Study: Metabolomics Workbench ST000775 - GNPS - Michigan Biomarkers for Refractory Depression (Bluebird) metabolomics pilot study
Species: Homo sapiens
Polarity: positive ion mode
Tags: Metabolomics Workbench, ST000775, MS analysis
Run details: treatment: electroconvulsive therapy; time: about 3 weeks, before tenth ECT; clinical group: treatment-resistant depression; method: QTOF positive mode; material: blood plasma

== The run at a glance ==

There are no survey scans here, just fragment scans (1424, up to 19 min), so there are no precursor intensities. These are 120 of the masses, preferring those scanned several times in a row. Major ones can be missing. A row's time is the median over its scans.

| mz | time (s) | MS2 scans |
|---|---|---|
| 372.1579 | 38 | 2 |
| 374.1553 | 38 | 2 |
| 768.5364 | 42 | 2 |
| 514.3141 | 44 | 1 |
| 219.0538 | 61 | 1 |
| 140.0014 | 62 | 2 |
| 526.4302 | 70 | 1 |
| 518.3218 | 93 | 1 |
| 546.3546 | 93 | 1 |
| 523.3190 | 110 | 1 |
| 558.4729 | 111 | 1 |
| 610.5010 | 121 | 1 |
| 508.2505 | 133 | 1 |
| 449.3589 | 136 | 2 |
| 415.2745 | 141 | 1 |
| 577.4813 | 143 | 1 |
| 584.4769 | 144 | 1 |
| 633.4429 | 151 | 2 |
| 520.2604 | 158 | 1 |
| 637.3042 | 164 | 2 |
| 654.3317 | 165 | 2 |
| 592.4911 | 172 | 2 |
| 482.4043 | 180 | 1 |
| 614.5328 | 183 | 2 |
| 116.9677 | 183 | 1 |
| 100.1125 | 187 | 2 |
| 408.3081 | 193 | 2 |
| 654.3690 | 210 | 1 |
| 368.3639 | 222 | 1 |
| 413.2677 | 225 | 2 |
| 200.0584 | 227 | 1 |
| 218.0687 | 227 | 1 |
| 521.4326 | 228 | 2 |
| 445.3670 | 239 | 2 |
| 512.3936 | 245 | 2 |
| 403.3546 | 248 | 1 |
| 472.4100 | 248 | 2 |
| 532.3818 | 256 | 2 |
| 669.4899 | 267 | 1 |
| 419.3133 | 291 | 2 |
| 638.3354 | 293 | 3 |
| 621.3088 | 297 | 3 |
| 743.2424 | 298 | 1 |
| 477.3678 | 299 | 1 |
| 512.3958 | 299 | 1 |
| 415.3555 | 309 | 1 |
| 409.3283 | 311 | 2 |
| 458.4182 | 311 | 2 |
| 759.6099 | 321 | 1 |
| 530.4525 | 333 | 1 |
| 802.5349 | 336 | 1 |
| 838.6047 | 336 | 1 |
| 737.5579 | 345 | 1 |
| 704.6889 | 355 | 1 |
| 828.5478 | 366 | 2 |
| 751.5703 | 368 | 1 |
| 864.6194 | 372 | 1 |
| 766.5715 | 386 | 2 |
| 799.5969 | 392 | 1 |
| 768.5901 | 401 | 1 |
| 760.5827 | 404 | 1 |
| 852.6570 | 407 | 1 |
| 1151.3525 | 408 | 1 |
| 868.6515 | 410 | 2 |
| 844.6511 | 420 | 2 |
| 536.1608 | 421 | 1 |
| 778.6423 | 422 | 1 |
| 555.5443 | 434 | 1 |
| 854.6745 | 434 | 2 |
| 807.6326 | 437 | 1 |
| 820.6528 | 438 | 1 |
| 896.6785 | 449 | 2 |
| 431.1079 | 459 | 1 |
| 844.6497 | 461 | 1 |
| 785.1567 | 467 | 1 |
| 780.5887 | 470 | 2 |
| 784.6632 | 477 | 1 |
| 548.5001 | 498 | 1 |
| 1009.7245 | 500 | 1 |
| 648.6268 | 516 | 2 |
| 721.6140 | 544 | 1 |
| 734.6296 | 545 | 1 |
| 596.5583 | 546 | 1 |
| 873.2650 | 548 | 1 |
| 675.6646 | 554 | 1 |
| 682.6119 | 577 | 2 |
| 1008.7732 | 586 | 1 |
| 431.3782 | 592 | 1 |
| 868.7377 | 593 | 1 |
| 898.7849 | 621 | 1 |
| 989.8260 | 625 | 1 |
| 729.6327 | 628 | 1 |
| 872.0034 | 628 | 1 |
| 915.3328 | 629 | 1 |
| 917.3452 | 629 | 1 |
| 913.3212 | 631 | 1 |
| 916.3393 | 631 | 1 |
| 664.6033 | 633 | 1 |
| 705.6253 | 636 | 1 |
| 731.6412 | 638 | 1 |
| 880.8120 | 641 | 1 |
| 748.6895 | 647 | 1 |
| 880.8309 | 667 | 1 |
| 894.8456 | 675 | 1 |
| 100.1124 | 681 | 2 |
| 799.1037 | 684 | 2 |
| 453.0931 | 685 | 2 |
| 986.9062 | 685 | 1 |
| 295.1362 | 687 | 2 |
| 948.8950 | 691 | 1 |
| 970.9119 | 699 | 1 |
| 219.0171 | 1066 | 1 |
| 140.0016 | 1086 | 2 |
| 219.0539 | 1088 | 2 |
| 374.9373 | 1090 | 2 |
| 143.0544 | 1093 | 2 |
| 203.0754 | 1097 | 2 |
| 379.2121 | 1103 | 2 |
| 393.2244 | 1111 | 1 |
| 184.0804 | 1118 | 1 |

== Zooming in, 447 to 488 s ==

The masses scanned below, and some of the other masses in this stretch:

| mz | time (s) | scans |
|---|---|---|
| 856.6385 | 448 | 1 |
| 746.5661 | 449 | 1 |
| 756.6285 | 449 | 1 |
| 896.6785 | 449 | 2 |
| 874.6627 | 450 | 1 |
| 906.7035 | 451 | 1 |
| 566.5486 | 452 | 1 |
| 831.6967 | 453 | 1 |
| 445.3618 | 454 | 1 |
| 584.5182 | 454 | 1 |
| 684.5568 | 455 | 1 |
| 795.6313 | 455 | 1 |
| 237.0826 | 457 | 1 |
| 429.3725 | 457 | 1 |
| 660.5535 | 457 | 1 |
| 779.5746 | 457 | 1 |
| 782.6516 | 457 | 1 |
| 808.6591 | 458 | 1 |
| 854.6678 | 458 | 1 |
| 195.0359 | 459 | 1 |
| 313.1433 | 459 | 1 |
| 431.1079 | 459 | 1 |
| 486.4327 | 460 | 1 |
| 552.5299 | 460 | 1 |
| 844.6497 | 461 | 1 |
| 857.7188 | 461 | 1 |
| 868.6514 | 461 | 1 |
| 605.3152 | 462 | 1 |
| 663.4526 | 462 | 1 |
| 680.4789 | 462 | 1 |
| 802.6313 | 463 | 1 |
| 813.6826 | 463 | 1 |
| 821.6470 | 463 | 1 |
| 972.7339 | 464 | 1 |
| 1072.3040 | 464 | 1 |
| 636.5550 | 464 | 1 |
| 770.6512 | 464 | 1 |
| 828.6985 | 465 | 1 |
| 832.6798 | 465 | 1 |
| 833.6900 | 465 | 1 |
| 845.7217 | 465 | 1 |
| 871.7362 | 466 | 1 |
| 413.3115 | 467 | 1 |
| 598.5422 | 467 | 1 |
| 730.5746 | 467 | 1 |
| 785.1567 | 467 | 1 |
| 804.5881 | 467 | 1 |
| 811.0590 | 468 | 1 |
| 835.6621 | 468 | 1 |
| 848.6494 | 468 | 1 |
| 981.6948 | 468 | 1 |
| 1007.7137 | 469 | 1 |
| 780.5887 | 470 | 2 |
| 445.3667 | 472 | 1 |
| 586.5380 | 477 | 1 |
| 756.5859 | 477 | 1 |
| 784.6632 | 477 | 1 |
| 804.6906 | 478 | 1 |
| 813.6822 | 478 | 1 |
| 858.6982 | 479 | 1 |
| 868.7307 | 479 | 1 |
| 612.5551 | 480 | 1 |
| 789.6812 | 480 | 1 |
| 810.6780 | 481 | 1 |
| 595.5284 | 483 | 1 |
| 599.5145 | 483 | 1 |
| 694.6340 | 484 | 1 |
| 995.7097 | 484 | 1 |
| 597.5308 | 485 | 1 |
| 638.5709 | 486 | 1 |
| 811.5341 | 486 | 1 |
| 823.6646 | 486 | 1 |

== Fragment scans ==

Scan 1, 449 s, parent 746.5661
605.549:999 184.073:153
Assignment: Ion formula C41H81NO8P+; adduct and structure open. Class: Glycerophospholipids.
Peak assignments:
- 184.073 C5H15NO4P+
- 605.549 C39H73O4+ (loss of C2H8NO4P)

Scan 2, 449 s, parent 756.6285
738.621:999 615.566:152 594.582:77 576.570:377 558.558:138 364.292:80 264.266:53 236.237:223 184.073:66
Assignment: Likely formula C44H85NO8 ([M+H]+, ion C44H86NO8+). Class: Sphingolipids.
Peak assignments:
- 236.237 C16H30N+
- 576.570 C38H74NO2+ (loss of C6H12O6)
- 594.582 C38H76NO3+ (loss of C6H10O5)
- 738.621 C44H84NO7+ (loss of H2O)

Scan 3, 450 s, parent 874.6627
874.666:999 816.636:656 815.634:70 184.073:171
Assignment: Tentatively the lipid PC O-44:7 (C52H92NO7P, [M+H]+). Another ion of the same compound would help confirm this.
Peak assignments:
- 184.073 C5H15NO4P+
- 815.634 C50H88O6P+ (loss of C2H5NO)
- 816.636 C50H89O6P+•
- 874.666 C52H93NO7P+ (precursor)

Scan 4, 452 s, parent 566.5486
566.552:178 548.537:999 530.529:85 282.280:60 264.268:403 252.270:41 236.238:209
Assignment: Cer 36:1;O2, C36H71NO3, [M+H]+; ceramide by its class-specific fragments.
Peak assignments:
- 236.238 C16H30N+
- 252.270 C17H34N+
- 264.268 C18H34N+
- 282.280 C18H36NO+
- 530.529 C36H68NO+ (loss of 2 H2O)
- 566.552 C36H72NO3+ (precursor)

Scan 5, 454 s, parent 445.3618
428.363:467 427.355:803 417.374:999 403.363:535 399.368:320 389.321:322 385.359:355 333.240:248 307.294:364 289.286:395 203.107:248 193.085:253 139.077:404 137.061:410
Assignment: Mass differences fit H2O to 427.355.

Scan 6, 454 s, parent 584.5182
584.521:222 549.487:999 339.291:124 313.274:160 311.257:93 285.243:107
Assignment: Likely formula C35H66O5 ([M+NH4]+, ion C35H70NO5+). Class: Glycerolipids.
Peak assignments:
- 285.243 C17H33O3+
- 313.274 C19H37O3+
- 339.291 C21H39O3+
- 549.487 C35H65O4+ (loss of H2O + NH3)
- 584.521 C35H70NO5+ (precursor)

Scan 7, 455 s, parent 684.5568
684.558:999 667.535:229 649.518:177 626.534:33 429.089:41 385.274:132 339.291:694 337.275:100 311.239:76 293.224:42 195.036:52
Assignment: The fragments point to diacylglycerol: DG 18:1_22:6, C43H70O5, [M+NH4]+. Chain lengths come from the fragments; sn-positions and double-bond positions are open.
Peak assignments:
- 311.239 C22H31O+
- 337.275 C21H37O3+
- 339.291 C21H39O3+
- 385.274 C25H37O3+
- 649.518 C43H69O4+ (loss of H2O + NH3)
- 667.535 C43H71O5+ (loss of NH3)
- 684.558 C43H74NO5+ (precursor)

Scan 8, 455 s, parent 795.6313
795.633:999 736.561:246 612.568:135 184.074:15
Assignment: Likely formula C44H89N2O6P ([M+Na]+, ion C44H89N2NaO6P+). Class: Sphingolipids.
Peak assignments:
- 736.561 C41H80NNaO6P+ (loss of C3H9N)
- 795.633 C44H89N2NaO6P+ (precursor)

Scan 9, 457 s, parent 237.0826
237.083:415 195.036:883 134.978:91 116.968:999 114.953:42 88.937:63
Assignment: Reads as inorganic or metal-containing ion.

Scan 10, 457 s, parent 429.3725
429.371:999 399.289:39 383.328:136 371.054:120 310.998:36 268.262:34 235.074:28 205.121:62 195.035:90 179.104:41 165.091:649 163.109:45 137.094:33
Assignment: Formula candidates: C29H49O2+, score 0.12.

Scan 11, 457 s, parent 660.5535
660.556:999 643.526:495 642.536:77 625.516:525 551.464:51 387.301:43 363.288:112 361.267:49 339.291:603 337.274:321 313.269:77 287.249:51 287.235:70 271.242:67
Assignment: diacylglycerol; DG 38:5; C41H70O5; [M+NH4]+.
Peak assignments:
- 271.242 C20H31+
- 337.274 C21H37O3+
- 339.291 C21H39O3+
- 625.516 C41H69O4+ (loss of H2O + NH3)
- 660.556 C41H74NO5+ (precursor)

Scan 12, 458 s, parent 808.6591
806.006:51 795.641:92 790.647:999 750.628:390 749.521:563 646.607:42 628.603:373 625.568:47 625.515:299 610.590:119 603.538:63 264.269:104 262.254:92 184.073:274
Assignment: Ion formula C48H90NO8+; adduct and structure open.

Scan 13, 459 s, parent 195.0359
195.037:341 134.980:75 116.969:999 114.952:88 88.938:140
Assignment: Reads as inorganic or metal-containing ion.

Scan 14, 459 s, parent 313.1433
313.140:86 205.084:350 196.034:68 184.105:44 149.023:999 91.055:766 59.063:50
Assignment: [M+H]+ of C19H20O4; probably Benzyl butyl phthalate, CCCCOC(=O)c1ccccc1C(=O)OCc1ccccc1 or a near isomer. Class: Benzene and substituted derivatives. A better scan would help confirm this.
Peak assignments:
- 91.055 C7H7+
- 149.023 C8H5O3+ (loss of C11H16O)

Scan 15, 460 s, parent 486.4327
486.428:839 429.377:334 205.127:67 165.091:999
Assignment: Formula candidates: C29H60NO2S+, score 0.18.

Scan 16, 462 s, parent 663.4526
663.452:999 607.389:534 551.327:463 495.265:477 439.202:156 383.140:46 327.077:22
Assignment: Level 2: Tris(2,4-di-tert-butylphenyl)phosphate | C42H63O4P | [M+H]+ | CC(C)(C)c1ccc(OP(=O)(Oc2ccc(C(C)(C)C)cc2C(C)(C)C)Oc2ccc(C(C)(C)C)cc2C(C)(C)C)c(C(C)(C)C)c1. (Organic acids and derivatives / Organic phosphoric acids and derivatives).
Peak assignments:
- 383.140 C22H24O4P+
- 439.202 C26H32O4P+
- 495.265 C30H40O4P+ (loss of C12H24)
- 551.327 C34H48O4P+ (loss of C8H16)
- 607.389 C38H56O4P+ (loss of C4H8)
- 663.452 C42H64O4P+ (precursor)

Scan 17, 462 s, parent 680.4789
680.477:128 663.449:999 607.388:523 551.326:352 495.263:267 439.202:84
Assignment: Ion formula probably C42H67NO4P+. Another ion of the same compound would help confirm this.

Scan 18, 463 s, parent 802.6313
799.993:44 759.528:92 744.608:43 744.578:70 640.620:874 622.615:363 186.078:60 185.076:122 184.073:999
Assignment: Level 3: PC 37:1 | C45H88NO8P | [M+H]+.
Peak assignments:
- 184.073 C5H15NO4P+
- 622.615 C40H80NO3+ (loss of C5H9O5P)

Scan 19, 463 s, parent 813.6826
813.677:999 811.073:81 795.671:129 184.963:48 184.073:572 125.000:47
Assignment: sphingomyelin; SM 42:2;O2; C47H93N2O6P; [M+H]+.
Peak assignments:
- 125.000 C2H6O4P+
- 184.073 C5H15NO4P+
- 795.671 C47H92N2O5P+ (loss of H2O)

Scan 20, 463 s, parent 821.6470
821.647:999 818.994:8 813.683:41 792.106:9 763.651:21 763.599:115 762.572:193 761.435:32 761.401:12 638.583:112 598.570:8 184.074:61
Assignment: Ion formula probably C46H91N2NaO6P+. Class: Sphingolipids.
Peak assignments:
- 763.599 C44H85NaO6P+ (loss of C2H6N2)
- 821.647 C46H91N2NaO6P+ (precursor)

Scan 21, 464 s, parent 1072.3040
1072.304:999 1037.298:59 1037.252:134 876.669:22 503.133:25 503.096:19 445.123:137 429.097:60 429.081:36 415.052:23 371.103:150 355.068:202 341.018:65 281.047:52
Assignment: Reads as siloxane background ion. A better scan would help confirm this.

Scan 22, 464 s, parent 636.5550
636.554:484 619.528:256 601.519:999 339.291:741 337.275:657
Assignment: Level 3: DG 18:1_18:2 | C39H70O5 | [M+NH4]+.
Peak assignments:
- 337.275 C21H37O3+
- 339.291 C21H39O3+
- 601.519 C39H69O4+ (loss of H2O + NH3)
- 619.528 C39H71O5+ (loss of NH3)
- 636.554 C39H74NO5+ (precursor)

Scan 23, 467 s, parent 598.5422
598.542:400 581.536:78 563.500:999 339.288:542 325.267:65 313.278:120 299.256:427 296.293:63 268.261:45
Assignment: [M+NH4]+ of DG 15:0_18:1, C36H68O5 (rule-based lipid annotation).
Peak assignments:
- 313.278 C22H35N+•
- 339.288 C21H39O3+
- 598.542 C36H72NO5+ (precursor)

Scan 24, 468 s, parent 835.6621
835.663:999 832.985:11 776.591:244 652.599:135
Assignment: Elutes with scan 19, and the two masses fit one molecule, C47H93N2O6P, as [M+H]+ there and [M+Na]+ here. [M+Na]+ of SM 42:2;O2, C47H93N2O6P.
Peak assignments:
- 776.591 C44H84NNaO6P+ (loss of C3H9N)
- 835.663 C47H93N2NaO6P+ (precursor)

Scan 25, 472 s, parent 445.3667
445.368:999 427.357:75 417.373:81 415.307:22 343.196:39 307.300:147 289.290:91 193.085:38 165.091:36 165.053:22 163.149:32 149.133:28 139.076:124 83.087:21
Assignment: Ion formula C29H49O3+; adduct and structure open.
Peak assignments:
- 139.076 C8H11O2+
- 149.133 C11H17+
- 163.149 C12H19+
- 165.091 C10H13O2+
- 193.085 C11H13O3+
- 289.290 C21H37+ (loss of C8H12O3)
- 307.300 C21H39O+ (loss of C8H10O2)
- 417.373 C28H49O2+ (loss of CO)
- 427.357 C29H47O2+ (loss of H2O)
- 445.368 C29H49O3+ (precursor)

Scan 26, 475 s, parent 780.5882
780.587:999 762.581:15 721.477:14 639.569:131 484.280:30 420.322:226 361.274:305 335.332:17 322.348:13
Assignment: Likely formula C45H82NO7P ([M+H]+, ion C45H83NO7P+). Class: Glycerophospholipids.
Peak assignments:
- 322.348 C22H44N+
- 335.332 C23H43O+
- 361.274 C23H37O3+
- 420.322 C22H47NO4P+
- 639.569 C43H75O3+ (loss of C2H8NO4P)
- 762.581 C45H81NO6P+ (loss of H2O)
- 780.587 C45H83NO7P+ (precursor)

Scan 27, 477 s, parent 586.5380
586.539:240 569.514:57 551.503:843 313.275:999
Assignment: Level 3: DG 16:0_16:0 | C35H68O5 | [M+NH4]+.
Peak assignments:
- 313.275 C19H37O3+
- 551.503 C35H67O4+ (loss of H2O + NH3)
- 569.514 C35H69O5+ (loss of NH3)
- 586.539 C35H72NO5+ (precursor)

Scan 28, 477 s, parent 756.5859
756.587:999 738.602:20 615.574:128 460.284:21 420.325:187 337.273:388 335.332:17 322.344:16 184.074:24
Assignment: Ion formula C43H83NO7P+; adduct and structure open. Class: Glycerophospholipids.
Peak assignments:
- 184.074 C5H15NO4P+
- 335.332 C23H43O+
- 337.273 C21H37O3+
- 420.325 C22H47NO4P+
- 460.284 C23H43NO6P+
- 615.574 C41H75O3+ (loss of C2H8NO4P)
- 756.587 C43H83NO7P+ (precursor)

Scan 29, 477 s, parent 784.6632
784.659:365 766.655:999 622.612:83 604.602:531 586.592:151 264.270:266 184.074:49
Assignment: Likely formula C46H89NO8 ([M+H]+, ion C46H90NO8+). Class: Sphingolipids.
Peak assignments:
- 264.270 C18H34N+
- 586.592 C40H76NO+ (loss of C6H14O7)
- 604.602 C40H78NO2+ (loss of C6H12O6)
- 622.612 C40H80NO3+ (loss of C6H10O5)
- 766.655 C46H88NO7+ (loss of H2O)
- 784.659 C46H90NO8+ (precursor)

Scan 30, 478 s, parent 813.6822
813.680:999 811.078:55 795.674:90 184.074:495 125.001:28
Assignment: SM 42:2;O2, C47H93N2O6P, [M+H]+; sphingomyelin by its class-specific fragments.
Peak assignments:
- 125.001 C2H6O4P+
- 184.074 C5H15NO4P+
- 795.674 C47H92N2O5P+ (loss of H2O)
- 813.680 C47H94N2O6P+ (precursor)

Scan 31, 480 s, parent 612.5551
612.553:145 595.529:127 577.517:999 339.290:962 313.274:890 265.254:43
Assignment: diacylglycerol; DG 16:0_18:1; C37H70O5; [M+NH4]+.
Peak assignments:
- 265.254 C18H33O+
- 313.274 C19H37O3+
- 339.290 C21H39O3+
- 577.517 C37H69O4+ (loss of H2O + NH3)
- 595.529 C37H71O5+ (loss of NH3)
- 612.553 C37H74NO5+ (precursor)

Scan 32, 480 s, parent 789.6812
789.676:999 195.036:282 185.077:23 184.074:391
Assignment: Lipid: SM 40:0;O2 (C45H93N2O6P, [M+H]+).
Peak assignments:
- 184.074 C5H15NO4P+

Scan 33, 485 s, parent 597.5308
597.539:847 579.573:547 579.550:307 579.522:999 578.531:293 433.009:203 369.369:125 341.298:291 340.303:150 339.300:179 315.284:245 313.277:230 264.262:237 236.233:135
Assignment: Mass differences fit H2O to 579.522.

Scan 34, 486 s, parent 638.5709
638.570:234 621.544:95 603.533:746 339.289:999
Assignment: Lipid: DG 18:1_18:1 (C39H72O5, [M+NH4]+).
Peak assignments:
- 339.289 C21H39O3+
- 603.533 C39H71O4+ (loss of H2O + NH3)
- 621.544 C39H73O5+ (loss of NH3)
- 638.570 C39H76NO5+ (precursor)

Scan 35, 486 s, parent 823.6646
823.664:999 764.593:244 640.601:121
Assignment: [M+Na]+ of SM 41:1;O2, C46H93N2O6P.
Peak assignments:
- 764.593 C43H84NNaO6P+ (loss of C3H9N)
- 823.664 C46H93N2NaO6P+ (precursor)

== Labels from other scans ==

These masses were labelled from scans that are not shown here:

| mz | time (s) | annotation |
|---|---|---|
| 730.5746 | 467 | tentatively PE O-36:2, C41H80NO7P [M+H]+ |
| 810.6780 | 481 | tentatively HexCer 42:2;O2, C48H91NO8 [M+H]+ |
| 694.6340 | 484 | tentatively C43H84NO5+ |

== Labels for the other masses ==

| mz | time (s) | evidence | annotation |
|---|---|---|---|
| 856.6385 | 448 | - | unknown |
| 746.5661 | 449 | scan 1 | C41H81NO8P+ |
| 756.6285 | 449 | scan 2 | probably C44H85NO8 [M+H]+ |
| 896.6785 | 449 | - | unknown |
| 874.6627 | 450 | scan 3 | tentatively PC O-44:7, C52H92NO7P [M+H]+ |
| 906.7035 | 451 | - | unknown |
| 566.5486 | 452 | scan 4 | Cer 36:1;O2, C36H71NO3 [M+H]+ |
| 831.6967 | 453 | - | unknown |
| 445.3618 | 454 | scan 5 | unknown |
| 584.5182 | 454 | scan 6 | probably C35H66O5 [M+NH4]+ |
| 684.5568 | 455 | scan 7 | DG 18:1_22:6, C43H70O5 [M+NH4]+ |
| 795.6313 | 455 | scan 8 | probably C44H89N2O6P [M+Na]+ |
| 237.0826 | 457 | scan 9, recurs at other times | probably an inorganic or metal-containing ion (perhaps background, or a peak's tail) |
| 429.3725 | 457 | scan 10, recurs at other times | unknown (perhaps background, or a peak's tail) |
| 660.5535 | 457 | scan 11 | DG 38:5, C41H70O5 [M+NH4]+ |
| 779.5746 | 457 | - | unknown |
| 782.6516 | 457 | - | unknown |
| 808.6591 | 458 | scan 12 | probably C48H90NO8+ |
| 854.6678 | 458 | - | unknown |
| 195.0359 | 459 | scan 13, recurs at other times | probably an inorganic or metal-containing ion (perhaps background, or a peak's tail) |
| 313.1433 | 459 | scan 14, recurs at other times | likely Benzyl butyl phthalate or an isomer, C19H20O4 [M+H]+, usually a lab contaminant (perhaps background, or a peak's tail) |
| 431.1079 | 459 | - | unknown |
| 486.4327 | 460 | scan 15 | unknown |
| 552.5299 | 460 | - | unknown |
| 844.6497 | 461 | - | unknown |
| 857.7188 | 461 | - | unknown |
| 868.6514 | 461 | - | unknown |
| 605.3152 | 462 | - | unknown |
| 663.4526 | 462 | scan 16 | putatively Tris(2,4-di-tert-butylphenyl)phosphate, C42H63O4P [M+H]+, usually a lab contaminant |
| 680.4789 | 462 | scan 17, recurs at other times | tentatively C42H67NO4P+ (perhaps background, or a peak's tail) |
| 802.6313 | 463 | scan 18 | PC 37:1, C45H88NO8P [M+H]+ |
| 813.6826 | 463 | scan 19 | SM 42:2;O2, C47H93N2O6P [M+H]+ |
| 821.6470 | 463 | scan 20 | tentatively C46H91N2NaO6P+ |
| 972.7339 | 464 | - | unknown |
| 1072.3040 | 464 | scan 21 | probably a siloxane background ion |
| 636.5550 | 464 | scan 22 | DG 18:1_18:2, C39H70O5 [M+NH4]+ |
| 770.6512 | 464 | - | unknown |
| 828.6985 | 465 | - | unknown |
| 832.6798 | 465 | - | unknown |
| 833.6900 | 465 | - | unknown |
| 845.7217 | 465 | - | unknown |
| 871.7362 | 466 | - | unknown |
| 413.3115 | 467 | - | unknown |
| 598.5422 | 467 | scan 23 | DG 15:0_18:1, C36H68O5 [M+NH4]+ |
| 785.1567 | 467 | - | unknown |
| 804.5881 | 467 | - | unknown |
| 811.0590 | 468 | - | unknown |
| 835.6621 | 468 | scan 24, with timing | probably [M+Na]+ of the molecule that gives 813.6826 (SM 42:2;O2) |
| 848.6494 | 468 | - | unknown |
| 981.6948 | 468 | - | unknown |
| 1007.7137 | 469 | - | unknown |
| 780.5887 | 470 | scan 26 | probably C45H82NO7P [M+H]+ |
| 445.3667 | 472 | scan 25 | C29H49O3+ |
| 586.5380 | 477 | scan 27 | DG 16:0_16:0, C35H68O5 [M+NH4]+ |
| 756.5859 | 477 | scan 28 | C43H83NO7P+ |
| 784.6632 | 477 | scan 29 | probably C46H89NO8 [M+H]+ |
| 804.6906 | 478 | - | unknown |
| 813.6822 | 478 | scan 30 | SM 42:2;O2, C47H93N2O6P [M+H]+ |
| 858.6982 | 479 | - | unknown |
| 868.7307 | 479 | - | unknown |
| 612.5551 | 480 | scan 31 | DG 16:0_18:1, C37H70O5 [M+NH4]+ |
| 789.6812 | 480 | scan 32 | SM 40:0;O2, C45H93N2O6P [M+H]+ |
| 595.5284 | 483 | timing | probably [M+H]+ of the molecule that gives 612.5551 (DG 16:0_18:1) |
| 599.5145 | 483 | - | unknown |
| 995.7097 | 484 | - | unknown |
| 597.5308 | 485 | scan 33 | unknown |
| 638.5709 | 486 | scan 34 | DG 18:1_18:1, C39H72O5 [M+NH4]+ |
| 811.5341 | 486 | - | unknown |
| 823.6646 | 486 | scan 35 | SM 41:1;O2, C46H93N2O6P [M+Na]+ |

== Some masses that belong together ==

- At 463 s, 2 masses probably come from one molecule, SM 42:2;O2 (C47H93N2O6P): 813.6826 [M+H]+ and 835.6621 [M+Na]+.
- At 480 s, 2 masses probably come from one molecule, DG 16:0_18:1 (C37H70O5): 612.5551 [M+NH4]+ and 595.5284 [M+H]+.